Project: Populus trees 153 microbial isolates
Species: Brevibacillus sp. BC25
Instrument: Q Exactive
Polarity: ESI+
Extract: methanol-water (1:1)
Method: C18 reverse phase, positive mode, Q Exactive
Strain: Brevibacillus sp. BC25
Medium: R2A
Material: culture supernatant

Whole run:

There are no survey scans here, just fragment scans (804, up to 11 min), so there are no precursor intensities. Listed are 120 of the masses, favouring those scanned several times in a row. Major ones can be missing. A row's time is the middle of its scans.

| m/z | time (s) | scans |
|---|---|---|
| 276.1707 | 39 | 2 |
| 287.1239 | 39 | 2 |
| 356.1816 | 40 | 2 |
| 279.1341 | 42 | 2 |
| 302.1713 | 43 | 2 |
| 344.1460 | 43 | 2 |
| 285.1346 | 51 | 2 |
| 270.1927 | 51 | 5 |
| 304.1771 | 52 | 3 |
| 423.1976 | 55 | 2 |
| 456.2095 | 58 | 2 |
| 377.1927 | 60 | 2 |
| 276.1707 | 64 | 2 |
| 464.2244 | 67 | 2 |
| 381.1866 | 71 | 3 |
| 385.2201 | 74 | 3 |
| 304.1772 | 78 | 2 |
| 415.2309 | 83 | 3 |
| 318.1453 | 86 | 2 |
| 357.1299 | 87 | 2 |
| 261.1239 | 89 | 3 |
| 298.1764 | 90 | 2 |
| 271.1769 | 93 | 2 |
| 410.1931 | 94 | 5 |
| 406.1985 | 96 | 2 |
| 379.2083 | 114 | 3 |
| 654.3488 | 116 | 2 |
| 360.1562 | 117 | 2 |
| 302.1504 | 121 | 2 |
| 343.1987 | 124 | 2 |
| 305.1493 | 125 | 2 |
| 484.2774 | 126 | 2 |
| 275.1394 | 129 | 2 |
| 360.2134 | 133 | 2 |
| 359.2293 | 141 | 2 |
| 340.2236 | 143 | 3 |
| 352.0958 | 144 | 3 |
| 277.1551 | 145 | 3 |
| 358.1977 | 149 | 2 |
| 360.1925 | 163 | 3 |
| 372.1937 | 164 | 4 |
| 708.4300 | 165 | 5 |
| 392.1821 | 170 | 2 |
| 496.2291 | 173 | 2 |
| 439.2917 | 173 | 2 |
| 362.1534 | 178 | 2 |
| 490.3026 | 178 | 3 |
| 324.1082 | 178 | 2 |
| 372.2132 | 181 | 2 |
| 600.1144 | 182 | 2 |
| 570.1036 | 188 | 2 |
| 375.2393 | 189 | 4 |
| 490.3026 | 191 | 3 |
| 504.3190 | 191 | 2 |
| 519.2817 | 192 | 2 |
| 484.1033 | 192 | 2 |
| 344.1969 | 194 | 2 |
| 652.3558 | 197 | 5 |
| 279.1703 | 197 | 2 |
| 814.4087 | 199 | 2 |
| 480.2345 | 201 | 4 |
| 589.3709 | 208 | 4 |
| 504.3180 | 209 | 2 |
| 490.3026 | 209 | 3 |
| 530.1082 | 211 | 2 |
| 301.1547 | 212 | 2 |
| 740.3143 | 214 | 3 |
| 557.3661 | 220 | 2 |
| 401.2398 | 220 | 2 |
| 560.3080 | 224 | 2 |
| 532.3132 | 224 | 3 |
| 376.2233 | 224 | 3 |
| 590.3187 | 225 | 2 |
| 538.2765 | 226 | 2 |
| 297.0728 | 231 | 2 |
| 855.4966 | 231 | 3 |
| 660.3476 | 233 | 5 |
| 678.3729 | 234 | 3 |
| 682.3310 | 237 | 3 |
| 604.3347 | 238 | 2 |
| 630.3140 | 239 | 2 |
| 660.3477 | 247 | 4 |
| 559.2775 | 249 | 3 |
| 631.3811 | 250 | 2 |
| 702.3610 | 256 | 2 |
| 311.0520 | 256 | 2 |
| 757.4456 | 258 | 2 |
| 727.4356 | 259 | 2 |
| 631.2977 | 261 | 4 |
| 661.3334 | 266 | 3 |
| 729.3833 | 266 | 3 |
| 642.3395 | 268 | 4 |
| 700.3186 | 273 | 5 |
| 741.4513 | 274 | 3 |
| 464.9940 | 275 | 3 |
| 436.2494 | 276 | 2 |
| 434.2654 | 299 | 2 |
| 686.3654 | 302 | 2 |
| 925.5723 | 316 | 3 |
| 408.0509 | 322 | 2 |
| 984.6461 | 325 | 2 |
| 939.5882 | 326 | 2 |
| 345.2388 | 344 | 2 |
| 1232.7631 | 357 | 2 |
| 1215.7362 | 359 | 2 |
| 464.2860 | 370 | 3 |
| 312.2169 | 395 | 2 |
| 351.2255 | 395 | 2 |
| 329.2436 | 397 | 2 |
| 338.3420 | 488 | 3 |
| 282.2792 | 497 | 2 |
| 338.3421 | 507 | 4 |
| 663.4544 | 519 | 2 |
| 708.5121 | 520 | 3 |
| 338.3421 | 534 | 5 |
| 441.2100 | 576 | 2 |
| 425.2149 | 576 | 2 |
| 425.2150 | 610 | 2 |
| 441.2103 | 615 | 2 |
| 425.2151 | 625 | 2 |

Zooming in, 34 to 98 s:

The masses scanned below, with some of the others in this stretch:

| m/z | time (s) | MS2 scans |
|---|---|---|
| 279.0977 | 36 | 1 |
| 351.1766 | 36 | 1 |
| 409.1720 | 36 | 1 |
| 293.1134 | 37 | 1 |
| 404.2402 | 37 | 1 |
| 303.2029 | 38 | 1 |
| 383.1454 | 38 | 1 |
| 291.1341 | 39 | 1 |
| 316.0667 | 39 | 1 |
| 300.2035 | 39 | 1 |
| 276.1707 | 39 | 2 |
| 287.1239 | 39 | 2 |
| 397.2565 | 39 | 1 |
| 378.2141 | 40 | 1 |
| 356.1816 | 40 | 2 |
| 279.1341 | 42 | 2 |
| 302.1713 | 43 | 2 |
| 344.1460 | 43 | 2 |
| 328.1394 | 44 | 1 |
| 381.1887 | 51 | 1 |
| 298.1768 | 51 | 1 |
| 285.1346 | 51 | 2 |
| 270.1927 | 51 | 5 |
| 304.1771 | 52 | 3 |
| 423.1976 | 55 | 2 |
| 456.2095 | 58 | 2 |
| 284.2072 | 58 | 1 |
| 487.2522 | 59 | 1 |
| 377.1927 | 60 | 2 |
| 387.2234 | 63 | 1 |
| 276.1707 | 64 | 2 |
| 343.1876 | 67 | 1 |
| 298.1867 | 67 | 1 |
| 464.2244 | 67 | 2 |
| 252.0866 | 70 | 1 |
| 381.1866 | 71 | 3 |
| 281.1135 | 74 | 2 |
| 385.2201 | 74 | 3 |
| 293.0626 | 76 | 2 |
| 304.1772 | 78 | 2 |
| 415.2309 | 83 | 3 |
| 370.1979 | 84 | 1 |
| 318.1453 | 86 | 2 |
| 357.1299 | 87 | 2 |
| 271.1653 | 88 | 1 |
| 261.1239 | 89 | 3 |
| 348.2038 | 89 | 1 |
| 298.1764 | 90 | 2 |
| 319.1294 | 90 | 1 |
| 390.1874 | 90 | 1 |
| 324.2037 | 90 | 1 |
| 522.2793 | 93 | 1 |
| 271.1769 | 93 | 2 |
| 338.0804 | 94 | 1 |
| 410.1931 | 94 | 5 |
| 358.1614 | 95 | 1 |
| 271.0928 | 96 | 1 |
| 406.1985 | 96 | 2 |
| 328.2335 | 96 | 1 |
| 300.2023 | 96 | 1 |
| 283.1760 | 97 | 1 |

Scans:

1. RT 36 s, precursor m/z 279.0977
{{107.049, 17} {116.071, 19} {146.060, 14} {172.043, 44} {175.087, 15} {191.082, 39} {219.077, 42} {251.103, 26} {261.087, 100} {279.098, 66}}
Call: C13H15N2O5+; most likely C13H14N2O5 as [M+H]+. No structure assigned. (p = 0.96). Likely class: Carboxylic acids and derivatives.
Annotated peaks: 279.098 = C13H15N2O5+ (precursor); 261.087 = C13H13N2O4+ loss of H2O; 251.103 = C12H15N2O4+ loss of CO; 219.077 = C11H11N2O3+ loss of C2H4O2; 191.082 = C10H11N2O2+ loss of C3H4O3; 175.087 = C10H11N2O+ loss of C3H4O4; 146.060 = C9H8NO+ loss of C4H7NO4; 116.071 = C5H10NO2+ loss of C8H5NO3; 107.049 = C7H7O+ loss of C6H8N2O4

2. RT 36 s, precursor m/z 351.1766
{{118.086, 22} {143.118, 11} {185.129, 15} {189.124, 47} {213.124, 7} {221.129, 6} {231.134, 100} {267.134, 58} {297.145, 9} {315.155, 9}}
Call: C14H27N2O8+; most likely C14H26N2O8 as [M+H]+. No structure assigned. (p = 0.95).
Annotated peaks: 315.155 = C14H23N2O6+ loss of 2 H2O; 297.145 = C14H21N2O5+ loss of 3 H2O; 267.134 = C13H19N2O4+; 231.134 = C10H19N2O4+ loss of C4H8O4; 221.129 = C12H17N2O2+; 213.124 = C10H17N2O3+ loss of C4H10O5; 189.124 = C8H17N2O3+ loss of C6H10O5; 185.129 = C9H17N2O2+ loss of C5H10O6; 143.118 = C7H15N2O+; 118.086 = C5H12NO2+

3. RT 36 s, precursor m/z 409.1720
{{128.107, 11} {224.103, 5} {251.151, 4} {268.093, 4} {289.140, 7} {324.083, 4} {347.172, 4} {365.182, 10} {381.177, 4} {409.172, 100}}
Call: Best ion formula, uncertain: C18H25N4O7+. (p = 0.72).
Annotated peaks: 409.172 = C18H25N4O7+ (precursor); 381.177 = C17H25N4O6+ loss of CO; 365.182 = C17H25N4O5+ loss of CO2; 347.172 = C17H23N4O4+ loss of CH2O3; 324.083 = C13H14N3O7+ loss of C5H11N; 289.140 = C12H21N2O6+ loss of C6H4N2O; 268.093 = C11H14N3O5+ loss of C7H11NO2; 251.151 = C12H19N4O2+ loss of C6H6O5; 224.103 = C10H14N3O3+ loss of C8H11NO4; 128.107 = C7H14NO+

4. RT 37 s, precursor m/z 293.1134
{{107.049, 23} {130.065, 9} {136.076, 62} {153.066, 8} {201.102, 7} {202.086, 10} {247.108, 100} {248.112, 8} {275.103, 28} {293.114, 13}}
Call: C14H17N2O5+; most likely C14H16N2O5 as [M+H]+. No structure assigned. (p = 0.99). Likely class: Carboxylic acids and derivatives.
Annotated peaks: 293.114 = C14H17N2O5+ (precursor); 275.103 = C14H15N2O4+ loss of H2O; 247.108 = C13H15N2O3+ loss of CH2O2; 202.086 = C12H12NO2+ loss of C2H5NO3; 201.102 = C12H13N2O+ loss of C2H4O4; 153.066 = C7H9N2O2+ loss of C7H8O3; 136.076 = C8H10NO+ loss of C6H7NO4; 130.065 = C9H8N+ loss of C5H9NO5; 107.049 = C7H7O+ loss of C7H10N2O4
Chance of each structure for C14H16N2O5 [M+H]+: O=C(O)CCC1NC(=O)C(Cc2ccc(O)cc2)NC1=O (in silico) (0.17); none of these (0.83)

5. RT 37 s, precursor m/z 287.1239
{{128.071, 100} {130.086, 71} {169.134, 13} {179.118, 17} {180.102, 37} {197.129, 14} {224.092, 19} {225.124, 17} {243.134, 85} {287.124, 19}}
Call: Ion formula C12H19N2O6+; adduct and structure open. (p = 0.99). Likely class: Carboxylic acids and derivatives.
Annotated peaks: 287.124 = C12H19N2O6+ (precursor); 243.134 = C11H19N2O4+ loss of CO2; 225.124 = C11H17N2O3+ loss of CH2O3; 224.092 = C11H14NO4+ loss of CH5NO2; 197.129 = C10H17N2O2+ loss of C2H2O4; 180.102 = C10H14NO2+ loss of C2H5NO4; 179.118 = C10H15N2O+ loss of C2H4O5; 169.134 = C9H17N2O+ loss of C3H2O5; 130.086 = C6H12NO2+ loss of C6H7NO4; 128.071 = C6H10NO2+ loss of C6H9NO4

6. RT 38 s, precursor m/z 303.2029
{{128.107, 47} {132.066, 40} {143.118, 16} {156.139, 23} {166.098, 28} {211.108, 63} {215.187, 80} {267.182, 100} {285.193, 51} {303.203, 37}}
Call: Ion formula C13H27N4O4+; adduct and structure open. Another ion of the same compound would help confirm this. (p = 0.92).
Annotated peaks: 303.203 = C13H27N4O4+ (precursor); 285.193 = C13H25N4O3+ loss of H2O; 267.182 = C13H23N4O2+ loss of 2 H2O; 215.187 = C10H23N4O+ loss of C3H4O3; 211.108 = C10H15N2O3+; 166.098 = C8H12N3O+; 156.139 = C9H18NO+ loss of C4H9N3O3; 143.118 = C7H15N2O+ loss of C6H12N2O3; 132.066 = C5H10NO3+ loss of C8H17N3O; 128.107 = C7H14NO+ loss of C6H13N3O3

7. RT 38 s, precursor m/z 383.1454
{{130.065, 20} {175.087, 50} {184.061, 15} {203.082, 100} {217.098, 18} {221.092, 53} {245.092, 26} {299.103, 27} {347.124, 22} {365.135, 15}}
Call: C17H23N2O8+; most likely C17H22N2O8 as [M+H]+. No structure assigned. (p = 0.98).
Annotated peaks: 365.135 = C17H21N2O7+ loss of H2O; 347.124 = C17H19N2O6+ loss of 2 H2O; 299.103 = C16H15N2O4+; 245.092 = C13H13N2O3+ loss of C4H10O5; 221.092 = C11H13N2O3+ loss of C6H10O5; 217.098 = C12H13N2O2+ loss of C5H10O6; 203.082 = C11H11N2O2+ loss of C6H12O6; 184.061 = C8H10NO4+ loss of C9H13NO4; 175.087 = C10H11N2O+; 130.065 = C9H8N+

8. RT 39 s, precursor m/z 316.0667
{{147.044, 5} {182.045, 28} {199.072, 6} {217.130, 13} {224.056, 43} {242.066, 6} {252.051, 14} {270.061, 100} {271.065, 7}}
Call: C12H14NO9+; most likely C12H13NO9 as [M+H]+. No structure assigned. (p = 0.92).
Annotated peaks: 270.061 = C11H12NO7+ loss of CH2O2; 252.051 = C11H10NO6+ loss of CH2O2 + H2O; 242.066 = C10H12NO6+ loss of C2H2O3; 224.056 = C10H10NO5+ loss of C2H4O4; 182.045 = C8H8NO4+ loss of C4H6O5; 147.044 = C9H7O2+ loss of C3H7NO7

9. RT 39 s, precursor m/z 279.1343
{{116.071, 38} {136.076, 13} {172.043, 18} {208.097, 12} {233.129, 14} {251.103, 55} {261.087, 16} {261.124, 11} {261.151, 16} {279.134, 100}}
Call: Best ion formula, uncertain: C14H19N2O4+. (p = 0.54).
Annotated peaks: 279.134 = C14H19N2O4+ (precursor); 261.124 = C14H17N2O3+ loss of H2O; 251.103 = C12H15N2O4+ loss of C2H4; 233.129 = C13H17N2O2+ loss of CH2O2; 208.097 = C11H14NO3+ loss of C3H5NO; 136.076 = C8H10NO+ loss of C6H9NO3; 116.071 = C5H10NO2+ loss of C9H9NO2

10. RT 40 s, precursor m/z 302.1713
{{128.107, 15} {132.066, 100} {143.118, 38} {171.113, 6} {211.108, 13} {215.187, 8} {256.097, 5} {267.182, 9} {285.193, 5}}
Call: C13H24N3O5+; most likely C13H23N3O5 as [M+H]+. No structure assigned. (p = 0.98). Likely class: Carboxylic acids and derivatives.
Annotated peaks: 211.108 = C10H15N2O3+ loss of C3H9NO2; 171.113 = C8H15N2O2+ loss of C5H9NO3; 143.118 = C7H15N2O+ loss of C6H9NO4; 132.066 = C5H10NO3+ loss of C8H14N2O2; 128.107 = C7H14NO+ loss of C6H10N2O4
Chance of each structure for C13H23N3O5 [M+H]+: CC(C)CC(NC(=O)CN)C(=O)N1CC(O)CC1C(=O)O (0.10); CCC(C)C(NC(=O)CN)C(=O)N1CC(O)CC1C(=O)O (in silico) (0.05); none of these (0.85)

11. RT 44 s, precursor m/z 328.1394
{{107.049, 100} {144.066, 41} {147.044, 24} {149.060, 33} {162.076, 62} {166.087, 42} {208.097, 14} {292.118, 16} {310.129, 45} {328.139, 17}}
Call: C15H22NO7+; most likely C15H21NO7 as [M+H]+. No structure assigned. (p = 0.99).
Annotated peaks: 328.139 = C15H22NO7+ (precursor); 310.129 = C15H20NO6+ loss of H2O; 292.118 = C15H18NO5+ loss of 2 H2O; 208.097 = C11H14NO3+ loss of C4H8O4; 166.087 = C9H12NO2+ loss of C6H10O5; 162.076 = C6H12NO4+ loss of C9H10O3; 149.060 = C9H9O2+ loss of C6H13NO5; 147.044 = C9H7O2+ loss of C6H15NO5; 144.066 = C6H10NO3+ loss of C9H12O4; 107.049 = C7H7O+

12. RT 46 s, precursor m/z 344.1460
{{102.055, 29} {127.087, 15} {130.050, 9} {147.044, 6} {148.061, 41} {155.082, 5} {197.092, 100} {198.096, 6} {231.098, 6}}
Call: C14H22N3O7+; most likely C14H21N3O7 as [M+H]+. No structure assigned. (p = 0.95).
Annotated peaks: 231.098 = C9H15N2O5+ loss of C5H7NO2; 197.092 = C9H13N2O3+ loss of C5H9NO4; 155.082 = C7H11N2O2+ loss of C7H11NO5; 148.061 = C5H10NO4+ loss of C9H12N2O3; 147.044 = C9H7O2+ loss of C5H15N3O5; 130.050 = C5H8NO3+; 127.087 = C6H11N2O+; 102.055 = C4H8NO2+

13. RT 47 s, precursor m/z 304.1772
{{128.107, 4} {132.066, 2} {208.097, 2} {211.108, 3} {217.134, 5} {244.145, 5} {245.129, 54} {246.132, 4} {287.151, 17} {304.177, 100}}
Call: Tentatively N=C(N)NCCCC1NC(=O)C(Cc2ccccc2)NC1=O or a related isomer (C15H21N5O2, [M+H]+). (p = 0.63). Likely class: Carboxylic acids and derivatives.
Annotated peaks: 304.177 = C15H22N5O2+ (precursor); 287.151 = C15H19N4O2+ loss of NH3; 245.129 = C14H17N2O2+ loss of CH5N3; 244.145 = C14H18N3O+ loss of CH4N2O; 217.134 = C13H17N2O+ loss of C2H5N3O; 128.107 = C7H14NO+ loss of C8H8N4O

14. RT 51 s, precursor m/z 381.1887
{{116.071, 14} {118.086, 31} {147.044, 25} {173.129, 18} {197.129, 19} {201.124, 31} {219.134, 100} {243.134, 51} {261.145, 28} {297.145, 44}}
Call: Best ion formula, uncertain: C15H29N2O9+. This scan alone may not settle the call. (p = 0.69).
Annotated peaks: 297.145 = C14H21N2O5+; 261.145 = C11H21N2O5+ loss of C4H8O4; 243.134 = C11H19N2O4+ loss of C4H10O5; 219.134 = C9H19N2O4+ loss of C6H10O5; 201.124 = C9H17N2O3+ loss of C6H12O6; 197.129 = C10H17N2O2+ loss of C5H12O7; 173.129 = C8H17N2O2+; 147.044 = C9H7O2+; 118.086 = C5H12NO2+; 116.071 = C5H10NO2+

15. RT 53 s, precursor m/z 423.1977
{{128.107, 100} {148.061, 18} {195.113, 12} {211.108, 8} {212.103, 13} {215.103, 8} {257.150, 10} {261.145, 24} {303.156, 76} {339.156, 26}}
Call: Tentatively N-Fructosyl isoleucylglutamate, CCC(C)C(NCC1(O)OCC(O)C(O)C1O)C(=O)NC(CCC(=O)O)C(=O)O or a related isomer (C17H30N2O10, [M+H]+). (p = 0.51).
Annotated peaks: 339.156 = C16H23N2O6+; 303.156 = C13H23N2O6+ loss of C4H8O4; 261.145 = C11H21N2O5+ loss of C6H10O5; 257.150 = C12H21N2O4+ loss of C5H10O6; 215.103 = C9H15N2O4+; 211.108 = C10H15N2O3+; 195.113 = C10H15N2O2+; 148.061 = C5H10NO4+; 128.107 = C7H14NO+

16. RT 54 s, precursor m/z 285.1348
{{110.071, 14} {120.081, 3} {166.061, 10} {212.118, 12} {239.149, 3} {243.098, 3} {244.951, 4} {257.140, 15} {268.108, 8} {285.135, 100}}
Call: Tentatively CYCLO(-HIS-PHE), O=C1NC(Cc2cnc[nH]2)C(=O)NC1Cc1ccccc1 or a related isomer (C15H16N4O2, [M+H]+). (p = 0.63). Likely class: Carboxylic acids and derivatives.
Annotated peaks: 285.135 = C15H17N4O2+ (precursor); 268.108 = C15H14N3O2+ loss of NH3; 257.140 = C14H17N4O+ loss of CO; 212.118 = C13H14N3+ loss of C2H3NO2; 166.061 = C7H8N3O2+ loss of C8H9N; 110.071 = C5H8N3+ loss of C10H9NO2

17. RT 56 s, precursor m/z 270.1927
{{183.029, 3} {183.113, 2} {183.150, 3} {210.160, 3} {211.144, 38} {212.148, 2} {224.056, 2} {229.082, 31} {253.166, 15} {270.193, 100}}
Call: C12H24N5O2+; most likely C12H23N5O2 as [M+H]+. No structure assigned. (p = 0.87). Likely class: Carboxylic acids and derivatives.
Annotated peaks: 270.193 = C12H24N5O2+ (precursor); 253.166 = C12H21N4O2+ loss of NH3; 211.144 = C11H19N2O2+ loss of CH5N3; 210.160 = C11H20N3O+ loss of CH4N2O; 183.150 = C10H19N2O+ loss of C2H5N3O; 183.113 = C9H15N2O2+ loss of C3H9N3
Chance of each structure for C12H23N5O2 [M+H]+: cyclo(L-Leu-Arg), CC(C)CC1NC(=O)C(CCCNC(=N)N)NC1=O (0.26); CCC(C)C1NC(=O)C(CCCNC(=N)N)NC1=O (in silico) (0.03); none of these (0.71)

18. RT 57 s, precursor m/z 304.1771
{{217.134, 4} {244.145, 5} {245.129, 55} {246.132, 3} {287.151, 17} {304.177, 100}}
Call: Tentatively N=C(N)NCCCC1NC(=O)C(Cc2ccccc2)NC1=O or a related isomer (C15H21N5O2, [M+H]+). (p = 0.64). Likely class: Carboxylic acids and derivatives.
Annotated peaks: 304.177 = C15H22N5O2+ (precursor); 287.151 = C15H19N4O2+ loss of NH3; 245.129 = C14H17N2O2+ loss of CH5N3; 244.145 = C14H18N3O+ loss of CH4N2O; 217.134 = C13H17N2O+ loss of C2H5N3O

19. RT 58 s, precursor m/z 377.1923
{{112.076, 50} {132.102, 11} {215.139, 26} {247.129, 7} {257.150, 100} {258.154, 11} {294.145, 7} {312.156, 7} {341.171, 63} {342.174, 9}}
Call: C16H29N2O8+; most likely C16H28N2O8 as [M+H]+. No structure assigned. (p = 0.75).
Annotated peaks: 341.171 = C16H25N2O6+ loss of 2 H2O; 257.150 = C12H21N2O4+ loss of C4H8O4; 247.129 = C10H19N2O5+ loss of C6H10O3; 215.139 = C10H19N2O3+ loss of C6H10O5; 132.102 = C6H14NO2+; 112.076 = C6H10NO+

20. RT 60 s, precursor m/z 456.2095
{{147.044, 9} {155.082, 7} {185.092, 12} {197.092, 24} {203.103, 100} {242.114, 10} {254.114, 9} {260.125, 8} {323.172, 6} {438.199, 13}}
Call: C19H30N5O8+; most likely C19H29N5O8 as [M+H]+. No structure assigned. (p = 0.96).
Annotated peaks: 438.199 = C19H28N5O7+ loss of H2O; 323.172 = C15H23N4O4+ loss of C4H7NO4; 260.125 = C10H18N3O5+ loss of C9H12N2O3; 254.114 = C11H16N3O4+; 242.114 = C10H16N3O4+; 203.103 = C8H15N2O4+; 197.092 = C9H13N2O3+; 185.092 = C8H13N2O3+; 155.082 = C7H11N2O2+; 147.044 = C9H7O2+

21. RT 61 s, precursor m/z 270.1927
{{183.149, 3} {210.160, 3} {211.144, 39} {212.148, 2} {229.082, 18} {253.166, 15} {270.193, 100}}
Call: C12H24N5O2+; most likely C12H23N5O2 as [M+H]+. No structure assigned. (p = 0.91). Likely class: Carboxylic acids and derivatives. This scan alone may not settle the call.
Annotated peaks: 270.193 = C12H24N5O2+ (precursor); 253.166 = C12H21N4O2+ loss of NH3; 211.144 = C11H19N2O2+ loss of CH5N3; 210.160 = C11H20N3O+ loss of CH4N2O; 183.149 = C10H19N2O+ loss of C2H5N3O
Chance of each structure for C12H23N5O2 [M+H]+: cyclo(L-Leu-Arg), CC(C)CC1NC(=O)C(CCCNC(=N)N)NC1=O (0.26); CCC(C)C1NC(=O)C(CCCNC(=N)N)NC1=O (in silico) (0.03); none of these (0.71)

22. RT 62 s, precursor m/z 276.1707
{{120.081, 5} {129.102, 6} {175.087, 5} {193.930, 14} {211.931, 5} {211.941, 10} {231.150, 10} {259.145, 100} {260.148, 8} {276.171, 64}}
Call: Best ion formula, uncertain: C15H22N3O2+. (p = 0.61).
Annotated peaks: 276.171 = C15H22N3O2+ (precursor); 259.145 = C15H19N2O2+ loss of NH3; 231.150 = C14H19N2O+ loss of CH3NO; 175.087 = C10H11N2O+ loss of C5H11NO; 129.102 = C6H13N2O+ loss of C9H9NO
Chance of each structure for C15H21N3O2 [M+H]+: 3-(4-aminobutyl)-6-benzylpiperazine-2,5-dione, NCCCCC1NC(=O)C(Cc2ccccc2)NC1=O (0.28); none of these (0.72)

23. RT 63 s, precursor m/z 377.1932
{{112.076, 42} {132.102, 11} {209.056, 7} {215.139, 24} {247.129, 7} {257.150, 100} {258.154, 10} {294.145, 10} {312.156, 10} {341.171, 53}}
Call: C16H29N2O8+; most likely C16H28N2O8 as [M+H]+. No structure assigned. (p = 0.74).
Annotated peaks: 341.171 = C16H25N2O6+ loss of 2 H2O; 257.150 = C12H21N2O4+ loss of C4H8O4; 247.129 = C10H19N2O5+ loss of C6H10O3; 215.139 = C10H19N2O3+ loss of C6H10O5; 132.102 = C6H14NO2+; 112.076 = C6H10NO+

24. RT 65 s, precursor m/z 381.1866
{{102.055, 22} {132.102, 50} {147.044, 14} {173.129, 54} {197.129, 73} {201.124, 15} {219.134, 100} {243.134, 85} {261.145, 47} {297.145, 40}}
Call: C15H29N2O9+; most likely C15H28N2O9 as [M+H]+. No structure assigned. (p = 0.89). Likely class: Carboxylic acids and derivatives.
Annotated peaks: 297.145 = C14H21N2O5+; 261.145 = C11H21N2O5+ loss of C4H8O4; 243.134 = C11H19N2O4+ loss of C4H10O5; 219.134 = C9H19N2O4+ loss of C6H10O5; 201.124 = C9H17N2O3+ loss of C6H12O6; 197.129 = C10H17N2O2+ loss of C5H12O7; 173.129 = C8H17N2O2+; 147.044 = C9H7O2+; 132.102 = C6H14NO2+; 102.055 = C4H8NO2+

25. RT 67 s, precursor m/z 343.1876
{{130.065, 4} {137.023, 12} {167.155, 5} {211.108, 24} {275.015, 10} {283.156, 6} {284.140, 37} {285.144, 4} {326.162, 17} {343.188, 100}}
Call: C17H23N6O2+; most likely C17H22N6O2 as [M+H]+. No structure assigned. (p = 0.95).
Annotated peaks: 343.188 = C17H23N6O2+ (precursor); 326.162 = C17H20N5O2+ loss of NH3; 284.140 = C16H18N3O2+ loss of CH5N3; 283.156 = C16H19N4O+ loss of CH4N2O; 167.155 = C10H19N2+ loss of C7H4N4O2; 130.065 = C9H8N+

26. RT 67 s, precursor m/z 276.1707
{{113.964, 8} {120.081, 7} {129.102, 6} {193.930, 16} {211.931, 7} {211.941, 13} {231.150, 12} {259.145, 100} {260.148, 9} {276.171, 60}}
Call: Losses from the precursor: NH3 to 259.145, CH3NO to 231.150. Formula candidates: C15H22N3O2+ 0.88. The first would be C15H21N3O2 as [M+H]+. If C15H22N3O2+: assigned ions: 259.145 C15H19N2O2+, 231.150 C14H19N2O+, 129.102 C6H13N2O+.

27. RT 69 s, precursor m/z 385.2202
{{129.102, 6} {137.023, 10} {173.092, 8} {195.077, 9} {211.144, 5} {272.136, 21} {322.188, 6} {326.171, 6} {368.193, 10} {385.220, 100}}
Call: Losses from the precursor: NH3 to 368.193. Small ions: 173.092 C7H13N2O3+, 129.102 C6H13N2O+.

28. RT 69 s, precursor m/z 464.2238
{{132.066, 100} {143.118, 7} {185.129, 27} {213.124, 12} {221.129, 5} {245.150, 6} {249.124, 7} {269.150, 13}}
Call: C19H34N3O10+; most likely C19H33N3O10 as [M+H]+. No structure assigned. (p = 0.91).
Annotated peaks: 269.150 = C13H21N2O4+ loss of C6H13NO6; 249.124 = C13H17N2O3+; 245.150 = C11H21N2O4+; 221.129 = C12H17N2O2+; 213.124 = C10H17N2O3+; 185.129 = C9H17N2O2+; 143.118 = C7H15N2O+; 132.066 = C5H10NO3+

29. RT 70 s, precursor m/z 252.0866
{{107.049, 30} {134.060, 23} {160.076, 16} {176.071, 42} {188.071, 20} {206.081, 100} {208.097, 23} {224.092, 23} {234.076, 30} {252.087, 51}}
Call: C12H14NO5+; most likely C12H13NO5 as [M+H]+. No structure assigned. (p = 0.83).
Annotated peaks: 252.087 = C12H14NO5+ (precursor); 234.076 = C12H12NO4+ loss of H2O; 224.092 = C11H14NO4+ loss of CO; 208.097 = C11H14NO3+ loss of CO2; 206.081 = C11H12NO3+ loss of CH2O2; 188.071 = C11H10NO2+ loss of CH2O2 + H2O; 176.071 = C10H10NO2+ loss of C2H4O3; 160.076 = C10H10NO+ loss of C2H4O4; 134.060 = C8H8NO+ loss of C4H6O4; 107.049 = C7H7O+ loss of C5H7NO4
Chance of each structure for C12H13NO5 [M+H]+: O=C(O)C(Cc1ccc(O)cc1)NC(=O)C1CO1 (0.42); none of these (0.58)

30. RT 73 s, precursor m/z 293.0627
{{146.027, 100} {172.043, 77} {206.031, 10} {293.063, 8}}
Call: Best ion formula, uncertain: C10H17N2O4S2+. (p = 0.56).
Annotated peaks: 293.063 = C10H17N2O4S2+ (precursor); 206.031 = C7H12NO2S2+ loss of C3H5NO2; 172.043 = C7H10NO2S+ loss of C3H7NO2S; 146.027 = C5H8NO2S+ loss of C5H9NO2S

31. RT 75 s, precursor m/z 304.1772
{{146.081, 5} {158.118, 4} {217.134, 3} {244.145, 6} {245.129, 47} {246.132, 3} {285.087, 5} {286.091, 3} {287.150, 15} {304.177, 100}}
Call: Tentatively N=C(N)NCCCC1NC(=O)C(Cc2ccccc2)NC1=O or a related isomer (C15H21N5O2, [M+H]+). (p = 0.65). Likely class: Carboxylic acids and derivatives.
Annotated peaks: 304.177 = C15H22N5O2+ (precursor); 287.150 = C15H19N4O2+ loss of NH3; 245.129 = C14H17N2O2+ loss of CH5N3; 244.145 = C14H18N3O+ loss of CH4N2O; 217.134 = C13H17N2O+ loss of C2H5N3O; 158.118 = C8H16NO2+ loss of C7H6N4

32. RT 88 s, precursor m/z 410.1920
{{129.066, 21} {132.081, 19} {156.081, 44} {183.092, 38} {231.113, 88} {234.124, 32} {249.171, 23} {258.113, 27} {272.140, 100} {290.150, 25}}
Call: C19H28N3O7+; most likely C19H27N3O7 as [M+H]+. No structure assigned. (p = 0.84).
Annotated peaks: 290.150 = C15H20N3O3+ loss of C4H8O4; 272.140 = C15H18N3O2+ loss of C4H10O5; 258.113 = C15H16NO3+ loss of C4H12N2O4; 234.124 = C12H16N3O2+ loss of C7H12O5; 231.113 = C13H15N2O2+ loss of C6H13NO5; 183.092 = C12H11N2+; 156.081 = C11H10N+; 132.081 = C9H10N+; 129.066 = C5H9N2O2+

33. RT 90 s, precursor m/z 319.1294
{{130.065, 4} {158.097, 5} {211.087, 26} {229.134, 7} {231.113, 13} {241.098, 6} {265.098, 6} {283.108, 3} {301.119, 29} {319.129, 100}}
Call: Best ion formula, uncertain: C16H19N2O5+. (p = 0.65).
Annotated peaks: 319.129 = C16H19N2O5+ (precursor); 301.119 = C16H17N2O4+ loss of H2O; 283.108 = C16H15N2O3+ loss of 2 H2O; 265.098 = C16H13N2O2+ loss of 3 H2O; 241.098 = C14H13N2O2+ loss of C2H6O3; 231.113 = C13H15N2O2+ loss of C3H4O3; 229.134 = C14H17N2O+ loss of C2H2O4; 211.087 = C13H11N2O+ loss of C3H8O4; 158.097 = C11H12N+ loss of C5H7NO5; 130.065 = C9H8N+ loss of C7H11NO5

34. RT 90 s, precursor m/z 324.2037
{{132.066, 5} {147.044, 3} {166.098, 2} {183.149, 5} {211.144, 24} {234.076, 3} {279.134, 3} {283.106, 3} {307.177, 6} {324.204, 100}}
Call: Best ion formula, uncertain: C15H26N5O3+. Another ion of the same compound would help confirm this. (p = 0.65).
Annotated peaks: 324.204 = C15H26N5O3+ (precursor); 307.177 = C15H23N4O3+ loss of NH3; 211.144 = C11H19N2O2+ loss of C4H7N3O; 183.149 = C10H19N2O+ loss of C5H7N3O2; 166.098 = C8H12N3O+ loss of C7H14N2O2; 147.044 = C9H7O2+ loss of C6H19N5O; 132.066 = C5H10NO3+ loss of C10H16N4

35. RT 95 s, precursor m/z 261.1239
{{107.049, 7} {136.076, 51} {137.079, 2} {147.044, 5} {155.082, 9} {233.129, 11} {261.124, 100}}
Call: Formula C14H16N2O3, ion [M+H]+. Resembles cyclo(tyrosyl-prolyl) (O=C1C(Cc2ccc(O)cc2)N=C(O)C2CCCN12) but not peak for peak; possibly an isomer. Compound class: Organic acids and derivatives / Carboxylic acids and derivatives.
Annotated peaks: 261.124 = C14H17N2O3+ (precursor); 233.129 = C13H17N2O2+ loss of CO; 155.082 = C7H11N2O2+ loss of C7H6O; 147.044 = C9H7O2+ loss of C5H10N2O; 136.076 = C8H10NO+ loss of C6H7NO2; 107.049 = C7H7O+ loss of C7H10N2O2

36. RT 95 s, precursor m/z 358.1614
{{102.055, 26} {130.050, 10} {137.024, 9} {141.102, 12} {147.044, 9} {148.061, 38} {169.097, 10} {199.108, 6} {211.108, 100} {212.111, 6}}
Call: Best ion formula, uncertain: C15H24N3O7+. (p = 0.53).
Annotated peaks: 211.108 = C10H15N2O3+ loss of C5H9NO4; 199.108 = C9H15N2O3+ loss of C6H9NO4; 169.097 = C8H13N2O2+ loss of C7H11NO5; 148.061 = C5H10NO4+; 147.044 = C9H7O2+; 141.102 = C7H13N2O+; 137.024 = C7H5O3+; 130.050 = C5H8NO3+; 102.055 = C4H8NO2+

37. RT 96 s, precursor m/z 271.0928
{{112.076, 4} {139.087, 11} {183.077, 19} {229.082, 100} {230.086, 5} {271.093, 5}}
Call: C11H15N2O6+; most likely C11H14N2O6 as [M+H]+. No structure assigned. (p = 0.89). Likely class: Carboxylic acids and derivatives.
Annotated peaks: 271.093 = C11H15N2O6+ (precursor); 229.082 = C9H13N2O5+ loss of C2H2O; 183.077 = C8H11N2O3+ loss of C3H4O3; 139.087 = C7H11N2O+ loss of C4H4O5; 112.076 = C6H10NO+ loss of C5H5NO5

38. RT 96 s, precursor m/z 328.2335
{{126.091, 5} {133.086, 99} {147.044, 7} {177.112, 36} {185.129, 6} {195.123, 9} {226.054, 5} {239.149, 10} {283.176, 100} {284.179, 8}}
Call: C14H34NO7+; most likely C14H30O7 as [M+NH4]+. No structure assigned. (p = 0.79). Likely class: Organooxygen compounds.
Annotated peaks: 283.176 = C12H27O7+ loss of C2H7N; 239.149 = C10H23O6+ loss of C4H11NO; 195.123 = C8H19O5+ loss of C6H15NO2; 177.112 = C8H17O4+; 133.086 = C6H13O3+
Chance of each structure for C14H30O7 [M+NH4]+: CCOCCOCCOCCOCCOCCOCCO (0.47); none of these (0.53)

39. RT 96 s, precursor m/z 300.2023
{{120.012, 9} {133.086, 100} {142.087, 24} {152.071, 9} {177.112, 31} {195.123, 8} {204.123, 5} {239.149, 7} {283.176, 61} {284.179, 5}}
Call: Ion formula C12H30NO7+; adduct and structure open. (p = 1.00). Likely class: Organooxygen compounds.
Annotated peaks: 283.176 = C12H27O7+ loss of NH3; 239.149 = C10H23O6+ loss of C2H7NO; 204.123 = C9H18NO4+; 195.123 = C8H19O5+ loss of C4H11NO2; 152.071 = C8H10NO2+; 133.086 = C6H13O3+

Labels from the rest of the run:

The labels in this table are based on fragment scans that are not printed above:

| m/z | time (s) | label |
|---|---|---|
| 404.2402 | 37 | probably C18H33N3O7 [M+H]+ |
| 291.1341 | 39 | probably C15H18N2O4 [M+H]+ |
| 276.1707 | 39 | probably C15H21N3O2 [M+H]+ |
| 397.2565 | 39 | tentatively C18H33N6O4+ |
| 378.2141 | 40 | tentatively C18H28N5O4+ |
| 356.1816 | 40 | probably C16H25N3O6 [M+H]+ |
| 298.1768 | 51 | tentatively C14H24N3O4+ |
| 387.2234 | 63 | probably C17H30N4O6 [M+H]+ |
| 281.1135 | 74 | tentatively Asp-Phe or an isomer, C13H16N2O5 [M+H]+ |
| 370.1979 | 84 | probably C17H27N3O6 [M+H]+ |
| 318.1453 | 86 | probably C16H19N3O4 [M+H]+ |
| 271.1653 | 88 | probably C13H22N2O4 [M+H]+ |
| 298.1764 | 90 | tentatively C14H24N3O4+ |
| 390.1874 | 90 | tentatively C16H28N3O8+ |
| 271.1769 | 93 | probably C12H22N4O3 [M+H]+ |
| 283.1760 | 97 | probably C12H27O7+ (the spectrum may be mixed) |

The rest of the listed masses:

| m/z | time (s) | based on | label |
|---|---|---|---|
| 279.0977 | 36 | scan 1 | probably C13H14N2O5 [M+H]+ |
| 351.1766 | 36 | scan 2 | probably C14H26N2O8 [M+H]+ |
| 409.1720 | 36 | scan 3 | tentatively C18H25N4O7+ |
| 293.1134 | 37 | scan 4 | probably C14H16N2O5 [M+H]+ |
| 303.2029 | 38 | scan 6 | probably C13H27N4O4+ |
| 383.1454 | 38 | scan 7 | probably C17H22N2O8 [M+H]+ |
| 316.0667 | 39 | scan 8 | probably C12H13NO9 [M+H]+ |
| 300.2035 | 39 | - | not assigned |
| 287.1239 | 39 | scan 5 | C12H19N2O6+ |
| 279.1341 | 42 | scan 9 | tentatively C14H19N2O4+ |
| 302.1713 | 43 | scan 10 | probably C13H23N3O5 [M+H]+ |
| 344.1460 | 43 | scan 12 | probably C14H21N3O7 [M+H]+ |
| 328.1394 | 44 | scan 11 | probably C15H21NO7 [M+H]+ |
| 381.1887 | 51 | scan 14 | tentatively C15H29N2O9+ |
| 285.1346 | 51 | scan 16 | tentatively CYCLO(-HIS-PHE) or an isomer, C15H16N4O2 [M+H]+ |
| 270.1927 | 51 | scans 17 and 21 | probably C12H23N5O2 [M+H]+ |
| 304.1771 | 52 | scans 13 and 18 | tentatively N=C(N)NCCCC1NC(=O)C(Cc2ccccc2)NC1=O or an isomer, C15H21N5O2 [M+H]+ |
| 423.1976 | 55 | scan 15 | tentatively N-Fructosyl isoleucylglutamate or an isomer, C17H30N2O10 [M+H]+ |
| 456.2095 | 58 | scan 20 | probably C19H29N5O8 [M+H]+ |
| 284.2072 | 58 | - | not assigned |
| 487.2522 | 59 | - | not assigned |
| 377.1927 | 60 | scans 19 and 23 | probably C16H28N2O8 [M+H]+ |
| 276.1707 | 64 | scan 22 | tentatively C15H22N3O2+ |
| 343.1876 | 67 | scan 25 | probably C17H22N6O2 [M+H]+ |
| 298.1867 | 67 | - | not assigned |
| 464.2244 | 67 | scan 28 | probably C19H33N3O10 [M+H]+ |
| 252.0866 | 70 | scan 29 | probably C12H13NO5 [M+H]+ |
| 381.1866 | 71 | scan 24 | probably C15H28N2O9 [M+H]+ |
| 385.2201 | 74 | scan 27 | not assigned |
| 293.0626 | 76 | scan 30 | tentatively C10H17N2O4S2+ |
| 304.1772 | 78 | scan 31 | tentatively N=C(N)NCCCC1NC(=O)C(Cc2ccccc2)NC1=O or an isomer, C15H21N5O2 [M+H]+ |
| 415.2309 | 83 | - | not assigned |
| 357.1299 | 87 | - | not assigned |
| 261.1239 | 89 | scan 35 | tentatively cyclo(tyrosyl-prolyl) or an isomer, C14H16N2O3 [M+H]+ |
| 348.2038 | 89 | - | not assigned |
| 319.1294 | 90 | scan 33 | tentatively C16H19N2O5+ |
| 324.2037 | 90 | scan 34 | tentatively C15H26N5O3+ |
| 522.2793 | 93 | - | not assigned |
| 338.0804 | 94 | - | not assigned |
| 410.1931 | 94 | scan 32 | probably C19H27N3O7 [M+H]+ |
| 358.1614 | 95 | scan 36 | tentatively C15H24N3O7+ |
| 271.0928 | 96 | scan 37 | probably C11H14N2O6 [M+H]+ |
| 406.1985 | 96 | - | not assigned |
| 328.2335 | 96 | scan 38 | probably C14H30O7 [M+NH4]+, in a PEG-type series, so probably a contaminant |
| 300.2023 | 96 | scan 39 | C12H30NO7+ |